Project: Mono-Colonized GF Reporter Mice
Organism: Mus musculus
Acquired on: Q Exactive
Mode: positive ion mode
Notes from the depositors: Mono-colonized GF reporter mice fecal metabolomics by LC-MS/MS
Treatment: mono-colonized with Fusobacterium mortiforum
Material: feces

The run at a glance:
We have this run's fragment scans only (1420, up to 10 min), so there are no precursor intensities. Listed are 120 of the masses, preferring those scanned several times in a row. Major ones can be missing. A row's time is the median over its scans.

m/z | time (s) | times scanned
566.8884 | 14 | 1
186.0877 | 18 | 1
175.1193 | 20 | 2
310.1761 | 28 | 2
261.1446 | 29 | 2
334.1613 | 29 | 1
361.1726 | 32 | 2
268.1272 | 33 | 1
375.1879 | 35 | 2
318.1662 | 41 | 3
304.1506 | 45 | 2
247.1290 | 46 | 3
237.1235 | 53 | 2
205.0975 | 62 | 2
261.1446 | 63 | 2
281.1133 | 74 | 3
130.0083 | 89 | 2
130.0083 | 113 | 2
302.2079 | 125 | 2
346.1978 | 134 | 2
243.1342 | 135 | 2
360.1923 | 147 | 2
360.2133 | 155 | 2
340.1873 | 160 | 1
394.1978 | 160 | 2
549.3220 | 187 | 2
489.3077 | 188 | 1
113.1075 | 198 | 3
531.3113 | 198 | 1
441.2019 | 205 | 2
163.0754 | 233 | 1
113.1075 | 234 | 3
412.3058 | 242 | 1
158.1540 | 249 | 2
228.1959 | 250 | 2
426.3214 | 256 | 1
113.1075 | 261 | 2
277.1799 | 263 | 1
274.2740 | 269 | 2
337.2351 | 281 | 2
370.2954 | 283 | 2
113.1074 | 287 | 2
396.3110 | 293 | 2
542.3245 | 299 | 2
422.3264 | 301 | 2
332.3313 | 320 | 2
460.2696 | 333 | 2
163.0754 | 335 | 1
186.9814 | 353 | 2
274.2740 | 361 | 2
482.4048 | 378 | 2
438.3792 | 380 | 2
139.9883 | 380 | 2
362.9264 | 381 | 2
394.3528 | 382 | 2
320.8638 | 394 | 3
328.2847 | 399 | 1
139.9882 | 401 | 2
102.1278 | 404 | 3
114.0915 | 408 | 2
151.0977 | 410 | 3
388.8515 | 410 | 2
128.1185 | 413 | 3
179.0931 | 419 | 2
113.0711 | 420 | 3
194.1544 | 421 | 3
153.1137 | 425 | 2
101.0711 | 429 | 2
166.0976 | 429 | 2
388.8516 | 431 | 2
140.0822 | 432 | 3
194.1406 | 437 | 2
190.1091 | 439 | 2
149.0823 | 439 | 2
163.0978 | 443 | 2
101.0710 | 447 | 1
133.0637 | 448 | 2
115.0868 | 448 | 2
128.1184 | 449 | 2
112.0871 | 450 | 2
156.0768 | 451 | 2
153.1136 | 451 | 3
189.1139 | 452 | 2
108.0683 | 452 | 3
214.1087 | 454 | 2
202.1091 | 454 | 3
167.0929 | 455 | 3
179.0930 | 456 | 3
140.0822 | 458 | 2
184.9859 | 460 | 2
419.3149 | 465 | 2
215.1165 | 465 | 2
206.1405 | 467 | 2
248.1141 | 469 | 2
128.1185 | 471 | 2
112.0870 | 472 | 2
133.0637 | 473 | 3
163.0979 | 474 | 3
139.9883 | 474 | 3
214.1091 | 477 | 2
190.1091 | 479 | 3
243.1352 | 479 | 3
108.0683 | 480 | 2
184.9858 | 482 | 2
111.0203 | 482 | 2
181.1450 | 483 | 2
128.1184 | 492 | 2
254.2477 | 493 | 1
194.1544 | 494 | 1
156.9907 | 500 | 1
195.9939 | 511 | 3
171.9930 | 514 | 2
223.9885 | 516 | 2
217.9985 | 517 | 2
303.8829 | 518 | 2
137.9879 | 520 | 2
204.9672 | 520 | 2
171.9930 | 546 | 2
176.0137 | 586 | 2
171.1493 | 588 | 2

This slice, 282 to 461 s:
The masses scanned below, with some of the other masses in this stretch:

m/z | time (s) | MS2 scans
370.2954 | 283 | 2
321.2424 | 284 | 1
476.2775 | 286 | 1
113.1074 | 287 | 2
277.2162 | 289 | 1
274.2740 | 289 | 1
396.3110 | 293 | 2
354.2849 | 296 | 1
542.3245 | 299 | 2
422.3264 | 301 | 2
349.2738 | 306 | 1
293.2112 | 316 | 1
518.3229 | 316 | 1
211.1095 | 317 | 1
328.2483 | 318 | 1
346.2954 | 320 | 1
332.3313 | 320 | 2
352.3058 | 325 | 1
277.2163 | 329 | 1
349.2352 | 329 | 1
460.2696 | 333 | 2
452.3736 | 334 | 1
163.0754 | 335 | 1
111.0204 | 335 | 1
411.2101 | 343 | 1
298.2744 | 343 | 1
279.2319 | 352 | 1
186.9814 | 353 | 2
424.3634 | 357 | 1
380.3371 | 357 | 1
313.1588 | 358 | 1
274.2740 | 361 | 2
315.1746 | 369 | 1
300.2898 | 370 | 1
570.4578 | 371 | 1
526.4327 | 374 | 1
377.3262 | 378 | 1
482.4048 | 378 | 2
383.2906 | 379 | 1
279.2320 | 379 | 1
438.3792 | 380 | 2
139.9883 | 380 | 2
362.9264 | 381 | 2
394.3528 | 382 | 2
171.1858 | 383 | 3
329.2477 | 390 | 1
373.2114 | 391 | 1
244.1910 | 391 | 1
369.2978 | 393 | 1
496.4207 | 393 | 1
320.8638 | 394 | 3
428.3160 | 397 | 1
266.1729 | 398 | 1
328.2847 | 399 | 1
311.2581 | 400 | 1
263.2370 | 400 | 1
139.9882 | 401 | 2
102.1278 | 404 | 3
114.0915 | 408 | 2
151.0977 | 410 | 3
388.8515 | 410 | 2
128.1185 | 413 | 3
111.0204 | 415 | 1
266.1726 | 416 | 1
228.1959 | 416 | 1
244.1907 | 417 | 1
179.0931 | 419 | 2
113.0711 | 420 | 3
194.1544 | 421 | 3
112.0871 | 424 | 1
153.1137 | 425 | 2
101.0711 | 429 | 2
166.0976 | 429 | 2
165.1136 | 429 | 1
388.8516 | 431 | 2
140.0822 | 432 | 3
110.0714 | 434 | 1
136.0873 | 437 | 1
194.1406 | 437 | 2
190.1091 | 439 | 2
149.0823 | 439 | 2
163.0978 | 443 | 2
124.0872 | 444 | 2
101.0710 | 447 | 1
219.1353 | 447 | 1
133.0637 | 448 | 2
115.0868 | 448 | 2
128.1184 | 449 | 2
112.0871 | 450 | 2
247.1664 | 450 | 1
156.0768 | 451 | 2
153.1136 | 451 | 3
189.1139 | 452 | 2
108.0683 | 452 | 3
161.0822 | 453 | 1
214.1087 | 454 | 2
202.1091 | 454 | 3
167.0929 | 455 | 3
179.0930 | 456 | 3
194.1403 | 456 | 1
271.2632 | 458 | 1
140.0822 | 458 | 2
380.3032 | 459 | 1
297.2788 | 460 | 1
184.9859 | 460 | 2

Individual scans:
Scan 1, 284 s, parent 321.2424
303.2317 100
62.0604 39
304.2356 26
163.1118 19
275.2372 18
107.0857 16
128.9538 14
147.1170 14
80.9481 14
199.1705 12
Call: The ion is C20H33O3+. Estimated probability 1.00.
Assigned peaks:
107.0857: C8H11+
147.1170: C11H15+
163.1118: C11H15O+
199.1705: C12H23O2+
275.2372: C19H31O+ (loss of CH2O2)
303.2317: C20H31O2+ (loss of H2O)

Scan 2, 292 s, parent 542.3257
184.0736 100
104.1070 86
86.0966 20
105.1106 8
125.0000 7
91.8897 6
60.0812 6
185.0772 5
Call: [M+H]+ of LPC 20:5, C28H48NO7P (rule-based lipid annotation).
Assigned peaks:
60.0812: C3H10N+
86.0966: C5H12N+
104.1070: C5H14NO+
125.0000: C2H6O4P+
184.0736: C5H15NO4P+

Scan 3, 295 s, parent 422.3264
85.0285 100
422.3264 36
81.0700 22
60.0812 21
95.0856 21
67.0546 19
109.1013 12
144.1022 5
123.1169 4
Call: acylcarnitine; CAR 18:3; C25H43NO4; [M+H]+.
Assigned peaks:
60.0812: C3H10N+
67.0546: C5H7+
81.0700: C6H9+
85.0285: C4H5O2+
95.0856: C7H11+
109.1013: C8H13+
123.1169: C9H15+
144.1022: C7H14NO2+
422.3264: C25H44NO4+ (precursor)

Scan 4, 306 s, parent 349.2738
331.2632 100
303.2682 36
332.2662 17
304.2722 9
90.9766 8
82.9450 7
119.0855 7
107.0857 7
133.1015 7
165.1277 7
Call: The ion is C22H37O3+. Estimated probability 1.00.
Assigned peaks:
107.0857: C8H11+
119.0855: C9H11+
133.1015: C10H13+
165.1277: C11H17O+
303.2682: C21H35O+ (loss of CH2O2)
331.2632: C22H35O2+ (loss of H2O)

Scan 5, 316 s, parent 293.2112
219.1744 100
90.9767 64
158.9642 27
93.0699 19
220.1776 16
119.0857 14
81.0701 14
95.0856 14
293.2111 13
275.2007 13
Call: The ion is C18H29O3+. Estimated probability 0.99.
Assigned peaks:
81.0701: C6H9+
93.0699: C7H9+
95.0856: C7H11+
119.0857: C9H11+
219.1744: C15H23O+ (loss of C3H6O2)
275.2007: C18H27O2+ (loss of H2O)
293.2111: C18H29O3+ (precursor)

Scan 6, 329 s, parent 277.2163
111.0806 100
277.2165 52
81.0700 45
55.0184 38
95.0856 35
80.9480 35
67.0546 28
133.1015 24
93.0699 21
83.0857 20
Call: The ion is C18H29O2+. Estimated probability 1.00.
Assigned peaks:
55.0184: C3H3O+
67.0546: C5H7+
81.0700: C6H9+
83.0857: C6H11+
93.0699: C7H9+
95.0856: C7H11+
111.0806: C7H11O+
133.1015: C10H13+
277.2165: C18H29O2+ (precursor)

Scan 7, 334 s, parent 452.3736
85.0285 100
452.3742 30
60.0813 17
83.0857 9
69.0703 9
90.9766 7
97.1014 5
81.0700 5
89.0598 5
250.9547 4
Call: The ion is C27H50NO4+. Estimated probability 1.00. Class: Fatty Acyls.
Assigned peaks:
60.0813: C3H10N+
69.0703: C5H9+
81.0700: C6H9+
83.0857: C6H11+
85.0285: C4H5O2+
97.1014: C7H13+
452.3742: C27H50NO4+ (precursor)

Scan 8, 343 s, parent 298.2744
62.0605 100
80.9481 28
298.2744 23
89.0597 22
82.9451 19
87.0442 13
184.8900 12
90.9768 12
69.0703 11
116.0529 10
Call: Level 3: NAE 16:1 | C18H35NO2 | [M+H]+. The chain is known only by its carbons and double bonds.
Assigned peaks:
62.0605: C2H8NO+
69.0703: C5H9+
87.0442: C4H7O2+
298.2744: C18H36NO2+ (precursor)

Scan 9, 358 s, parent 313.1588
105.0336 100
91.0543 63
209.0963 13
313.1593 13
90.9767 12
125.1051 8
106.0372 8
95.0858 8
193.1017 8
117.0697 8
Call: Likely formula C23H20O ([M+H]+, ion C23H21O+). Estimated probability 0.79.
Assigned peaks:
91.0543: C7H7+
95.0858: C7H11+
105.0336: C7H5O+
117.0697: C9H9+
193.1017: C15H13+
209.0963: C15H13O+
313.1593: C23H21O+ (precursor)
Ranked candidates for C23H20O [M+H]+:
0.33 1,3,5-triphenylpent-2-en-1-one, O=C(C=C(CCc1ccccc1)c1ccccc1)c1ccccc1
0.08 2-benzyl-1,4-diphenylbut-3-en-1-one, O=C(c1ccccc1)C(C=Cc1ccccc1)Cc1ccccc1
0.03 [(2R,3R)-2,3-diphenylcyclobutyl]-phenylmethanone, O=C(c1ccccc1)C1CC(c2ccccc2)C1c1ccccc1
0.56 other

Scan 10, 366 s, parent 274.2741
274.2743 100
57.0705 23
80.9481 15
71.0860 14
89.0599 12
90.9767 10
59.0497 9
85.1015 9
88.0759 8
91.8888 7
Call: The ion is C16H36NO2+. Estimated probability 1.00.
Assigned peaks:
57.0705: C4H9+
59.0497: C3H7O+
71.0860: C5H11+
85.1015: C6H13+
88.0759: C4H10NO+
274.2743: C16H36NO2+ (precursor)

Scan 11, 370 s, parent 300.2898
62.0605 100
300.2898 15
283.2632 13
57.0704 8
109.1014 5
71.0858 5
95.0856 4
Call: Level 2: Palmitoylethanolamide | C18H37NO2 | [M+H]+ | CCCCCCCCCCCCCCCC(=O)NCCO Shorthand NAE 16:0. The spectrum does not place double bonds or branches.
Assigned peaks:
57.0704: C4H9+
62.0605: C2H8NO+
71.0858: C5H11+
95.0856: C7H11+
109.1014: C8H13+
283.2632: C18H35O2+ (loss of NH3)
300.2898: C18H38NO2+ (precursor)

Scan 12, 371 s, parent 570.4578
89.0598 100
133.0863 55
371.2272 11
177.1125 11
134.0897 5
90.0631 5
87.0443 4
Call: Likely formula C29H60O9 ([M+NH4]+, ion C29H64NO9+). Estimated probability 0.96. Class: Organooxygen compounds.
Assigned peaks:
87.0443: C4H7O2+
89.0598: C4H9O2+
133.0863: C6H13O3+
177.1125: C8H17O4+
371.2272: C16H35O9+
Ranked candidates for C29H60O9 [M+NH4]+:
0.26 CCCCCCCCCCCC(C)OCCOCCOCCOCCOCCOCCOCCOCCO
0.14 CCCCCCCCCCCCCOCCOCCOCCOCCOCCOCCOCCOCCO
0.04 CCCCCCCCCCC(CC)OCCOCCOCCOCCOCCOCCOCCOCCO (in silico)
0.03 CCCCCCC(CCCCCC)OCCOCCOCCOCCOCCOCCOCCOCCO (in silico)
0.53 other

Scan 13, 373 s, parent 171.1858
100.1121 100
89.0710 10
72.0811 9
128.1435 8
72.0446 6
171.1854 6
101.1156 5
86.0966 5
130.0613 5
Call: Likely formula C10H22N2 ([M+H]+, ion C10H23N2+). Estimated probability 0.90.
Assigned peaks:
72.0811: C4H10N+ (loss of C6H13N)
86.0966: C5H12N+ (loss of C5H11N)
100.1121: C6H14N+ (loss of C4H9N)
128.1435: C8H18N+ (loss of C2H5N)
171.1854: C10H23N2+ (precursor)

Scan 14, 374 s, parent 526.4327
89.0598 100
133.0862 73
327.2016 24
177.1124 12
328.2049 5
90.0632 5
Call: Likely formula C27H56O8 ([M+NH4]+, ion C27H60NO8+). Estimated probability 0.99. Class: Organooxygen compounds.
Assigned peaks:
327.2016: C14H31O8+
Ranked candidates for C27H56O8 [M+NH4]+:
0.19 CCCCCCCCCCCCCOCCOCCOCCOCCOCCOCCOCCO
0.10 CCCCCCCCCCCC(C)OCCOCCOCCOCCOCCOCCOCCO (in silico)
0.71 other

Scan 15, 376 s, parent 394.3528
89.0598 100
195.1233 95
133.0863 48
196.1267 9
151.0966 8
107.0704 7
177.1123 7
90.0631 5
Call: Likely formula C21H44O5 ([M+NH4]+, ion C21H48NO5+). Estimated probability 0.98.
Assigned peaks:
107.0704: C4H11O3+
151.0966: C6H15O4+
195.1233: C8H19O5+
Ranked candidates for C21H44O5 [M+NH4]+:
0.13 2-[2-[2-(2-tridecoxyethoxy)ethoxy]ethoxy]ethanol, CCCCCCCCCCCCCOCCOCCOCCOCCO
0.06 2-[2-[2-(2-tridecan-7-yloxyethoxy)ethoxy]ethoxy]ethanol, CCCCCCC(CCCCCC)OCCOCCOCCOCCO
0.04 CCCCCCCCCCCC(C)OCCOCCOCCOCCO (in silico)
0.77 other

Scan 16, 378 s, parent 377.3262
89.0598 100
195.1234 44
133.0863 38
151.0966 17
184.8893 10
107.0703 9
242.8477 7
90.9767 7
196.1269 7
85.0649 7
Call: Elutes with scan 15, and together they fit one molecule, C21H44O5, as [M+NH4]+ there and [M+H]+ here. That would make the ion C21H45O5+.
Assigned peaks:
85.0649: C5H9O+
107.0703: C4H11O3+
151.0966: C6H15O4+
195.1234: C8H19O5+
Ranked candidates for C21H44O5 [M+H]+:
0.46 2-[2-[2-(2-tridecoxyethoxy)ethoxy]ethoxy]ethanol, CCCCCCCCCCCCCOCCOCCOCCOCCO
0.03 2-[2-[2-[2-(11-methyldodecoxy)ethoxy]ethoxy]ethoxy]ethanol, CC(C)CCCCCCCCCCOCCOCCOCCOCCO
0.51 other

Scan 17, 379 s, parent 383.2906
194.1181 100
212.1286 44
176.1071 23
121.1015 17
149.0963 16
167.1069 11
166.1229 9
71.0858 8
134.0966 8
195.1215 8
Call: Likely formula C21H35NO4 ([M+NH4]+, ion C21H39N2O4+). Estimated probability 0.96.
Assigned peaks:
71.0858: C5H11+
121.1015: C9H13+
134.0966: C9H12N+
149.0963: C10H13O+
166.1229: C10H16NO+
167.1069: C10H15O2+
176.1071: C11H14NO+
194.1181: C11H16NO2+
212.1286: C11H18NO3+

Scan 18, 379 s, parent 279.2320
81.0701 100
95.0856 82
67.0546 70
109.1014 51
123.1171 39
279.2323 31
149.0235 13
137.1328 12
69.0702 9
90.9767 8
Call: The ion is C18H31O2+. Estimated probability 1.00. Class: Fatty Acyls.
Assigned peaks:
67.0546: C5H7+
69.0702: C5H9+
81.0701: C6H9+
95.0856: C7H11+
109.1014: C8H13+
123.1171: C9H15+
137.1328: C10H17+
279.2323: C18H31O2+ (precursor)

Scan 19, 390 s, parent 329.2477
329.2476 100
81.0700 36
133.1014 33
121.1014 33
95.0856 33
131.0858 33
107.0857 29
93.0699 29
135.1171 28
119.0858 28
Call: The ion is C22H33O2+. Estimated probability 1.00. Class: Fatty Acyls.
Assigned peaks:
81.0700: C6H9+
93.0699: C7H9+
95.0856: C7H11+
107.0857: C8H11+
119.0858: C9H11+
121.1014: C9H13+
131.0858: C10H11+
133.1014: C10H13+
135.1171: C10H15+
329.2476: C22H33O2+ (precursor)

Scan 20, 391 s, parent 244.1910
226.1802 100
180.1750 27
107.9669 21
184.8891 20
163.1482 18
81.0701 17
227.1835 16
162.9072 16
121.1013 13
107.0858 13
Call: Tentatively N-Undecanoylglycine, CCCCCCCCCCC(=O)NCC(=O)O or a related isomer (C13H25NO3, [M+H]+). Estimated probability 0.52.
Assigned peaks:
81.0701: C6H9+
107.0858: C8H11+
121.1013: C9H13+
163.1482: C12H19+
180.1750: C12H22N+ (loss of CH2O2 + H2O)
226.1802: C13H24NO2+ (loss of H2O)

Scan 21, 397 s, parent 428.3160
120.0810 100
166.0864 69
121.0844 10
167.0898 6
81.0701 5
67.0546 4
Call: Lipid FA 18:2 amide of phenylalanine (C27H41NO3, [M+H]+), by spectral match. Class: N-acyl amide.
Assigned peaks:
67.0546: C5H7+
81.0701: C6H9+
120.0810: C8H10N+
166.0864: C9H12NO2+

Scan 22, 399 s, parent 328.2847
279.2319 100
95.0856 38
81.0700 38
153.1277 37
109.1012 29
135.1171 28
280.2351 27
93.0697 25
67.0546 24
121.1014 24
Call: A weak lead: FA 18:2;O methyl ester, C19H34O3, [M+NH4]+. Estimated probability 0.56.
Assigned peaks:
67.0546: C5H7+
81.0700: C6H9+
93.0697: C7H9+
95.0856: C7H11+
109.1012: C8H13+
121.1014: C9H13+
135.1171: C10H15+
153.1277: C10H17O+
279.2319: C18H31O2+

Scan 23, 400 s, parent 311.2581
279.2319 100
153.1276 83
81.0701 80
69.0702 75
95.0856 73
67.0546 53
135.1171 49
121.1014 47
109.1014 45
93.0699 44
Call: Comes out with scan 22, and the two masses fit one molecule, C19H34O3, as [M+NH4]+ there and [M+H]+ here. The ion is then C19H35O3+.
Assigned peaks:
67.0546: C5H7+
69.0702: C5H9+
81.0701: C6H9+
93.0699: C7H9+
95.0856: C7H11+
109.1014: C8H13+
121.1014: C9H13+
135.1171: C10H15+
153.1276: C10H17O+
279.2319: C18H31O2+ (loss of CH4O)

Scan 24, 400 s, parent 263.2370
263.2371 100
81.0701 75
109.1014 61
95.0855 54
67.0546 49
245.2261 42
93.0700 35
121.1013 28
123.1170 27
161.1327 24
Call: The ion is C18H31O+. Estimated probability 1.00. Class: Fatty Acyls.
Assigned peaks:
67.0546: C5H7+
81.0701: C6H9+
93.0700: C7H9+
95.0855: C7H11+
109.1014: C8H13+
121.1013: C9H13+
123.1170: C9H15+
161.1327: C12H17+
245.2261: C18H29+ (loss of H2O)
263.2371: C18H31O+ (precursor)

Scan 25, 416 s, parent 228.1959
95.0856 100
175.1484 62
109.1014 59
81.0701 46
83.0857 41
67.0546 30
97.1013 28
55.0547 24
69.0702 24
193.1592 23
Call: The ion is C13H26NO2+. Estimated probability 1.00. Class: Fatty Acyls.
Assigned peaks:
55.0547: C4H7+
67.0546: C5H7+
69.0702: C5H9+
81.0701: C6H9+
83.0857: C6H11+
95.0856: C7H11+
97.1013: C7H13+
109.1014: C8H13+
175.1484: C13H19+ (loss of 2 H2O + NH3)
193.1592: C13H21O+ (loss of H2O + NH3)

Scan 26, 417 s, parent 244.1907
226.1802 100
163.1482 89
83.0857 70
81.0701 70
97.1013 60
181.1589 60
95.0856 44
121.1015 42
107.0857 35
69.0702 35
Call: The ion is C13H26NO3+. Estimated probability 1.00. Class: Fatty Acyls.
Assigned peaks:
69.0702: C5H9+
81.0701: C6H9+
83.0857: C6H11+
95.0856: C7H11+
97.1013: C7H13+
107.0857: C8H11+
121.1015: C9H13+
163.1482: C12H19+
181.1589: C12H21O+ (loss of CH5NO2)
226.1802: C13H24NO2+ (loss of H2O)

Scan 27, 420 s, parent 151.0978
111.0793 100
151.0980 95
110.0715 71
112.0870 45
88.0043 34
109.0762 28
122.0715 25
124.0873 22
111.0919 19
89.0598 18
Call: The ion is C7H11N4+. Estimated probability 0.99.
Assigned peaks:
109.0762: C6H9N2+ (loss of CH2N2)
110.0715: C5H8N3+ (loss of C2H3N)
111.0919: C6H11N2+ (loss of CN2)
112.0870: C5H10N3+ (loss of C2HN)
122.0715: C6H8N3+ (loss of CH3N)
124.0873: C6H10N3+ (loss of HCN)
151.0980: C7H11N4+ (precursor)

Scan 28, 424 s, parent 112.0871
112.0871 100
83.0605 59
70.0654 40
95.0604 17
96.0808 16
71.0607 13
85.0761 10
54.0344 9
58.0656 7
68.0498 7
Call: The ion is C5H10N3+. Estimated probability 1.00.
Assigned peaks:
54.0344: C3H4N+ (loss of C2H6N2)
58.0656: C3H8N+ (loss of C2H2N2)
68.0498: C4H6N+ (loss of CH4N2)
70.0654: C4H8N+ (loss of CH2N2)
71.0607: C3H7N2+ (loss of C2H3N)
83.0605: C4H7N2+ (loss of CH3N)
85.0761: C4H9N2+ (loss of HCN)
95.0604: C5H7N2+ (loss of NH3)
112.0871: C5H10N3+ (precursor)

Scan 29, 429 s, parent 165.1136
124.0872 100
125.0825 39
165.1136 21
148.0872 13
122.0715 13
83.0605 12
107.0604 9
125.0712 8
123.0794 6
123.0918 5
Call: The ion is C8H13N4+. Estimated probability 1.00.
Assigned peaks:
83.0605: C4H7N2+ (loss of C4H6N2)
107.0604: C6H7N2+ (loss of C2H6N2)
122.0715: C6H8N3+ (loss of C2H5N)
123.0918: C7H11N2+ (loss of CH2N2)
124.0872: C6H10N3+ (loss of C2H3N)
125.0825: C5H9N4+ (loss of C3H4)
148.0872: C8H10N3+ (loss of NH3)
165.1136: C8H13N4+ (precursor)

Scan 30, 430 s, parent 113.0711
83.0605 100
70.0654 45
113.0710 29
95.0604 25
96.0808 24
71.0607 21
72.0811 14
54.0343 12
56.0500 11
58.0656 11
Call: Likely formula C5H8N2O ([M+H]+, ion C5H9N2O+). Estimated probability 0.77.
Assigned peaks:
54.0343: C3H4N+ (loss of C2H5NO)
56.0500: C3H6N+ (loss of C2H3NO)
58.0656: C3H8N+ (loss of C2HNO)
70.0654: C4H8N+ (loss of HNCO)
71.0607: C3H7N2+ (loss of C2H2O)
83.0605: C4H7N2+ (loss of CH2O)
95.0604: C5H7N2+ (loss of H2O)
113.0710: C5H9N2O+ (precursor)

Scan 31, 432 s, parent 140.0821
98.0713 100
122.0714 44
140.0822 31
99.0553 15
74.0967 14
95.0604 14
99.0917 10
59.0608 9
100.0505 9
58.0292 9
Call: Likely formula C6H9N3O ([M+H]+, ion C6H10N3O+). Estimated probability 0.95.
Assigned peaks:
58.0292: C2H4NO+ (loss of C4H6N2)
59.0608: C2H7N2+ (loss of C4H3NO)
95.0604: C5H7N2+ (loss of CH3NO)
98.0713: C4H8N3+ (loss of C2H2O)
99.0553: C4H7N2O+ (loss of C2H3N)
100.0505: C3H6N3O+ (loss of C3H4)
122.0714: C6H8N3+ (loss of H2O)
140.0822: C6H10N3O+ (precursor)

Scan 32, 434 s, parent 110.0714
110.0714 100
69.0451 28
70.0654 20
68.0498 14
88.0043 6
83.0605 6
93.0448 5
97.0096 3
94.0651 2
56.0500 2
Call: The ion is C5H8N3+. Estimated probability 1.00.
Assigned peaks:
56.0500: C3H6N+ (loss of C2H2N2)
68.0498: C4H6N+ (loss of CH2N2)
69.0451: C3H5N2+ (loss of C2H3N)
70.0654: C4H8N+ (loss of CN2)
83.0605: C4H7N2+ (loss of HCN)
93.0448: C5H5N2+ (loss of NH3)
110.0714: C5H8N3+ (precursor)

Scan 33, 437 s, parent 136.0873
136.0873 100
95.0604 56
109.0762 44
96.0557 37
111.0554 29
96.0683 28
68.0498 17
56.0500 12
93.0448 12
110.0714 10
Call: The ion is C7H10N3+. Estimated probability 0.94.
Assigned peaks:
56.0500: C3H6N+ (loss of C4H4N2)
68.0498: C4H6N+ (loss of C3H4N2)
93.0448: C5H5N2+ (loss of C2H5N)
95.0604: C5H7N2+ (loss of C2H3N)
96.0557: C4H6N3+ (loss of C3H4)
109.0762: C6H9N2+ (loss of HCN)
110.0714: C5H8N3+ (loss of C2H2)
136.0873: C7H10N3+ (precursor)

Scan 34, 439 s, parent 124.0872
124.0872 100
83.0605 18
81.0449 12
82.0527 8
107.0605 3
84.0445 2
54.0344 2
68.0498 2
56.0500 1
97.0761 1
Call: The ion is C6H10N3+. Estimated probability 1.00.
Assigned peaks:
54.0344: C3H4N+ (loss of C3H6N2)
56.0500: C3H6N+ (loss of C3H4N2)
68.0498: C4H6N+ (loss of C2H4N2)
81.0449: C4H5N2+ (loss of C2H5N)
83.0605: C4H7N2+ (loss of C2H3N)
97.0761: C5H9N2+ (loss of HCN)
107.0605: C6H7N2+ (loss of NH3)
124.0872: C6H10N3+ (precursor)

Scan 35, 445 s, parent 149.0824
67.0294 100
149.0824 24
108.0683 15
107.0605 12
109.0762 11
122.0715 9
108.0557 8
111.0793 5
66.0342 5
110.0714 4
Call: The ion is C7H9N4+. Estimated probability 1.00.
Assigned peaks:
66.0342: C4H4N+ (loss of C3H5N3)
67.0294: C3H3N2+ (loss of C4H6N2)
107.0605: C6H7N2+ (loss of CH2N2)
108.0557: C5H6N3+ (loss of C2H3N)
108.0683: C6H8N2+•
109.0762: C6H9N2+ (loss of CN2)
122.0715: C6H8N3+ (loss of HCN)
149.0824: C7H9N4+ (precursor)

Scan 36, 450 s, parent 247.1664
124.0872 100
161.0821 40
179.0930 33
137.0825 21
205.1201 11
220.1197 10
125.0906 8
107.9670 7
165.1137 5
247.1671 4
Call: The ion is C12H19N6+. Estimated probability 0.97.
Assigned peaks:
124.0872: C6H10N3+
137.0825: C6H9N4+
161.0821: C8H9N4+ (loss of C4H10N2)
165.1137: C8H13N4+ (loss of C4H6N2)
205.1201: C9H13N6+ (loss of C3H6)
247.1671: C12H19N6+ (precursor)

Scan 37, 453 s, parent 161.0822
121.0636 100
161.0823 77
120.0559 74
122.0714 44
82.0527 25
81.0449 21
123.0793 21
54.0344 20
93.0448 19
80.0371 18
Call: The ion is C8H9N4+. Estimated probability 1.00.
Assigned peaks:
54.0344: C3H4N+
80.0371: C4H4N2+•
81.0449: C4H5N2+ (loss of C4H4N2)
93.0448: C5H5N2+ (loss of C3H4N2)
120.0559: C6H6N3+ (loss of C2H3N)
121.0636: C6H7N3+•
122.0714: C6H8N3+ (loss of C2HN)
161.0823: C8H9N4+ (precursor)

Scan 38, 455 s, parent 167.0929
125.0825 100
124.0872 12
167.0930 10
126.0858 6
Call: The ion is C7H11N4O+. Estimated probability 0.98. Class: Organonitrogen compounds.
Assigned peaks:
124.0872: C6H10N3+ (loss of HNCO)
125.0825: C5H9N4+ (loss of C2H2O)
167.0930: C7H11N4O+ (precursor)

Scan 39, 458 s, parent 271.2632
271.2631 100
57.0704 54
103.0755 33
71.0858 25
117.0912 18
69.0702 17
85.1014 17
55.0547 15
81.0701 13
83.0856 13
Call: Likely formula C17H34O2 ([M+H]+, ion C17H35O2+). Estimated probability 0.95. Class: Fatty Acyls.
Assigned peaks:
55.0547: C4H7+
57.0704: C4H9+
69.0702: C5H9+
71.0858: C5H11+
81.0701: C6H9+
83.0856: C6H11+
85.1014: C6H13+
103.0755: C5H11O2+
117.0912: C6H13O2+
271.2631: C17H35O2+ (precursor)
Ranked candidates for C17H34O2 [M+H]+:
0.37 Methyl hexadecanoate, CCCCCCCCCCCCCCCC(=O)OC
0.63 other

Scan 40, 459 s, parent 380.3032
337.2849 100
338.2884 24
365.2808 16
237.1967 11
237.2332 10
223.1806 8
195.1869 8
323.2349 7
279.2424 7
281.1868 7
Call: Formula: undetermined. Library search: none.

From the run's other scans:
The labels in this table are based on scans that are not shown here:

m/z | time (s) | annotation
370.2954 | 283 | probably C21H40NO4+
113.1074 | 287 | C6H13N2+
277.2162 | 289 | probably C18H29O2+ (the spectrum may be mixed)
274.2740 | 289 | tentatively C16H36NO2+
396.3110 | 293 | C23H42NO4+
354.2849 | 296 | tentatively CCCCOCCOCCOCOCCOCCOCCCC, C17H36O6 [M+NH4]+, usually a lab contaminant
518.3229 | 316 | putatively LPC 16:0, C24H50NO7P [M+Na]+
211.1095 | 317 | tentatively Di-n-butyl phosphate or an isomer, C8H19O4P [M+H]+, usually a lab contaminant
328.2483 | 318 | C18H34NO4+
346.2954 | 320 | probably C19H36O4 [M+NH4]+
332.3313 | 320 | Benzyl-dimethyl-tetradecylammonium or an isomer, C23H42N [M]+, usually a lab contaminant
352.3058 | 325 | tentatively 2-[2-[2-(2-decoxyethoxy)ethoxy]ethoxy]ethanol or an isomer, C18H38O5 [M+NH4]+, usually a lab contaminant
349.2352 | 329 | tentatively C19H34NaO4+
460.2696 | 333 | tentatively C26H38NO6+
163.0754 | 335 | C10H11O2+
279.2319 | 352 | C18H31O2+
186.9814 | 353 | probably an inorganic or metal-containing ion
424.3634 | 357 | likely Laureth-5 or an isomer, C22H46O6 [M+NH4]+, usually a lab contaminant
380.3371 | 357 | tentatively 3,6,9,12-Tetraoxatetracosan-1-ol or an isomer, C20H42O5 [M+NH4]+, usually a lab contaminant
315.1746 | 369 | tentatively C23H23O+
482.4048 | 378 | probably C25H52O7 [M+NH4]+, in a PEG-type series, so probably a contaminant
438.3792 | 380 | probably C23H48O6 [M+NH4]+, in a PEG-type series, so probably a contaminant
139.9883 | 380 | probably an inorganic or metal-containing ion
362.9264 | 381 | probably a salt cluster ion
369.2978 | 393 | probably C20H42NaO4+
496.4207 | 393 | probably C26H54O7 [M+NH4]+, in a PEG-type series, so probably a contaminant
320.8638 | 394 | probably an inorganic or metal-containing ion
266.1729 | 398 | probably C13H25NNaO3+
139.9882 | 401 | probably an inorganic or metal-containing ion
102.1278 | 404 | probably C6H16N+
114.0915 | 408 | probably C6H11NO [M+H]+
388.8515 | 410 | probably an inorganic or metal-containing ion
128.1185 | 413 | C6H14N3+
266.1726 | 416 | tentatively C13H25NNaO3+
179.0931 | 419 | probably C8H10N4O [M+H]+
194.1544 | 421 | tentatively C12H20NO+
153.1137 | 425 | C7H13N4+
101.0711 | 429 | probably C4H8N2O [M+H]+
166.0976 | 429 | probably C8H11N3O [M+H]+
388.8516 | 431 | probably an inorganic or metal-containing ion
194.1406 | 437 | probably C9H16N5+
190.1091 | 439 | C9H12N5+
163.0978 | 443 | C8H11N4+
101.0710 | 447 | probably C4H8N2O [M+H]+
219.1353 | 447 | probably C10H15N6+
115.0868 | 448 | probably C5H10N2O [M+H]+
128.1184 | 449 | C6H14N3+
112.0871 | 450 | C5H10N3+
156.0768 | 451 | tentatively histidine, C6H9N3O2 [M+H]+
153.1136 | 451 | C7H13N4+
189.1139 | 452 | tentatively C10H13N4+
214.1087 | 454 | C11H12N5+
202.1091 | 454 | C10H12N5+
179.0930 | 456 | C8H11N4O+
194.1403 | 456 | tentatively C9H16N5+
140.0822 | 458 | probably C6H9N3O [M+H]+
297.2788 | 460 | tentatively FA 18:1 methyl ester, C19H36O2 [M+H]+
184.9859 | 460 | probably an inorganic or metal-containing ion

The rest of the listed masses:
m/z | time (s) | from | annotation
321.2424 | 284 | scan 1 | C20H33O3+
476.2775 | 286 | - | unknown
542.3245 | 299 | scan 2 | LPC 20:5, C28H48NO7P [M+H]+
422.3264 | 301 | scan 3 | CAR 18:3, C25H43NO4 [M+H]+
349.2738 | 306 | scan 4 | C22H37O3+
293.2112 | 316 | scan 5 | C18H29O3+
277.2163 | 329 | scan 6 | C18H29O2+
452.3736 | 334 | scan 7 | C27H50NO4+
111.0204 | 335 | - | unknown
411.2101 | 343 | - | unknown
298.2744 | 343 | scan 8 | NAE 16:1, C18H35NO2 [M+H]+
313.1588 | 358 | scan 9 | probably C23H20O [M+H]+
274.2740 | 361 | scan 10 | C16H36NO2+
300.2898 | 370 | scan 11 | putatively Palmitoylethanolamide or an isomer, C18H37NO2 [M+H]+
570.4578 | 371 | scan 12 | probably C29H60O9 [M+NH4]+, in a PEG-type series, so probably a contaminant
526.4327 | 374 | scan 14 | probably C27H56O8 [M+NH4]+, in a PEG-type series, so probably a contaminant
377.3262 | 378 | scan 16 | probably C21H44O5 [M+H]+
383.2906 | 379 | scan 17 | probably C21H35NO4 [M+NH4]+
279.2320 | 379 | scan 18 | C18H31O2+
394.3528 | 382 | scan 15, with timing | probably [M+NH4]+ of the molecule that gives 377.3262 (C21H44O5)
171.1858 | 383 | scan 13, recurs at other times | probably C10H22N2 [M+H]+ (perhaps background, or a peak's tail)
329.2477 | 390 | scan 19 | C22H33O2+
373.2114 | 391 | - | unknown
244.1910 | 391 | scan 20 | tentatively N-Undecanoylglycine or an isomer, C13H25NO3 [M+H]+
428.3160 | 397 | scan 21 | putatively FA 18:2 amide of phenylalanine, C27H41NO3 [M+H]+
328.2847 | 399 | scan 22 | tentatively FA 18:2;O methyl ester, C19H34O3 [M+NH4]+
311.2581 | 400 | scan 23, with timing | probably [M+H]+ of the molecule that gives 328.2847 (tentatively FA 18:2;O methyl ester)
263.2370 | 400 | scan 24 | C18H31O+
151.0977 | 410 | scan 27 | C7H11N4+
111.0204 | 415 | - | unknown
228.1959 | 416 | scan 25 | C13H26NO2+
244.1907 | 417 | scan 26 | C13H26NO3+
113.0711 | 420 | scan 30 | probably C5H8N2O [M+H]+
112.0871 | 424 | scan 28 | C5H10N3+
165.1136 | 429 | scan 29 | C8H13N4+
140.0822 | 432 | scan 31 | probably C6H9N3O [M+H]+
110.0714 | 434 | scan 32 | C5H8N3+
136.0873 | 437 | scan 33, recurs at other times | C7H10N3+ (perhaps background, or a peak's tail)
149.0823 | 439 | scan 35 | C7H9N4+
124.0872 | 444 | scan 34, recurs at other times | C6H10N3+ (perhaps background, or a peak's tail)
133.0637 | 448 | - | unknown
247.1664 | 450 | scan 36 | C12H19N6+
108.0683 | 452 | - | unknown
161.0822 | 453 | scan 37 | C8H9N4+
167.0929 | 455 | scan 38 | C7H11N4O+
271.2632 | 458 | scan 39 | probably C17H34O2 [M+H]+
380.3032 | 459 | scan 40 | unknown

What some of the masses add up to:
- At 378 s, 2 masses probably come from one molecule, C21H44O5: 377.3262 [M+H]+ and 394.3528 [M+NH4]+.
- At 399 s, 2 masses probably come from one molecule, tentatively FA 18:2;O methyl ester (C19H34O3): 328.2847 [M+NH4]+ and 311.2581 [M+H]+.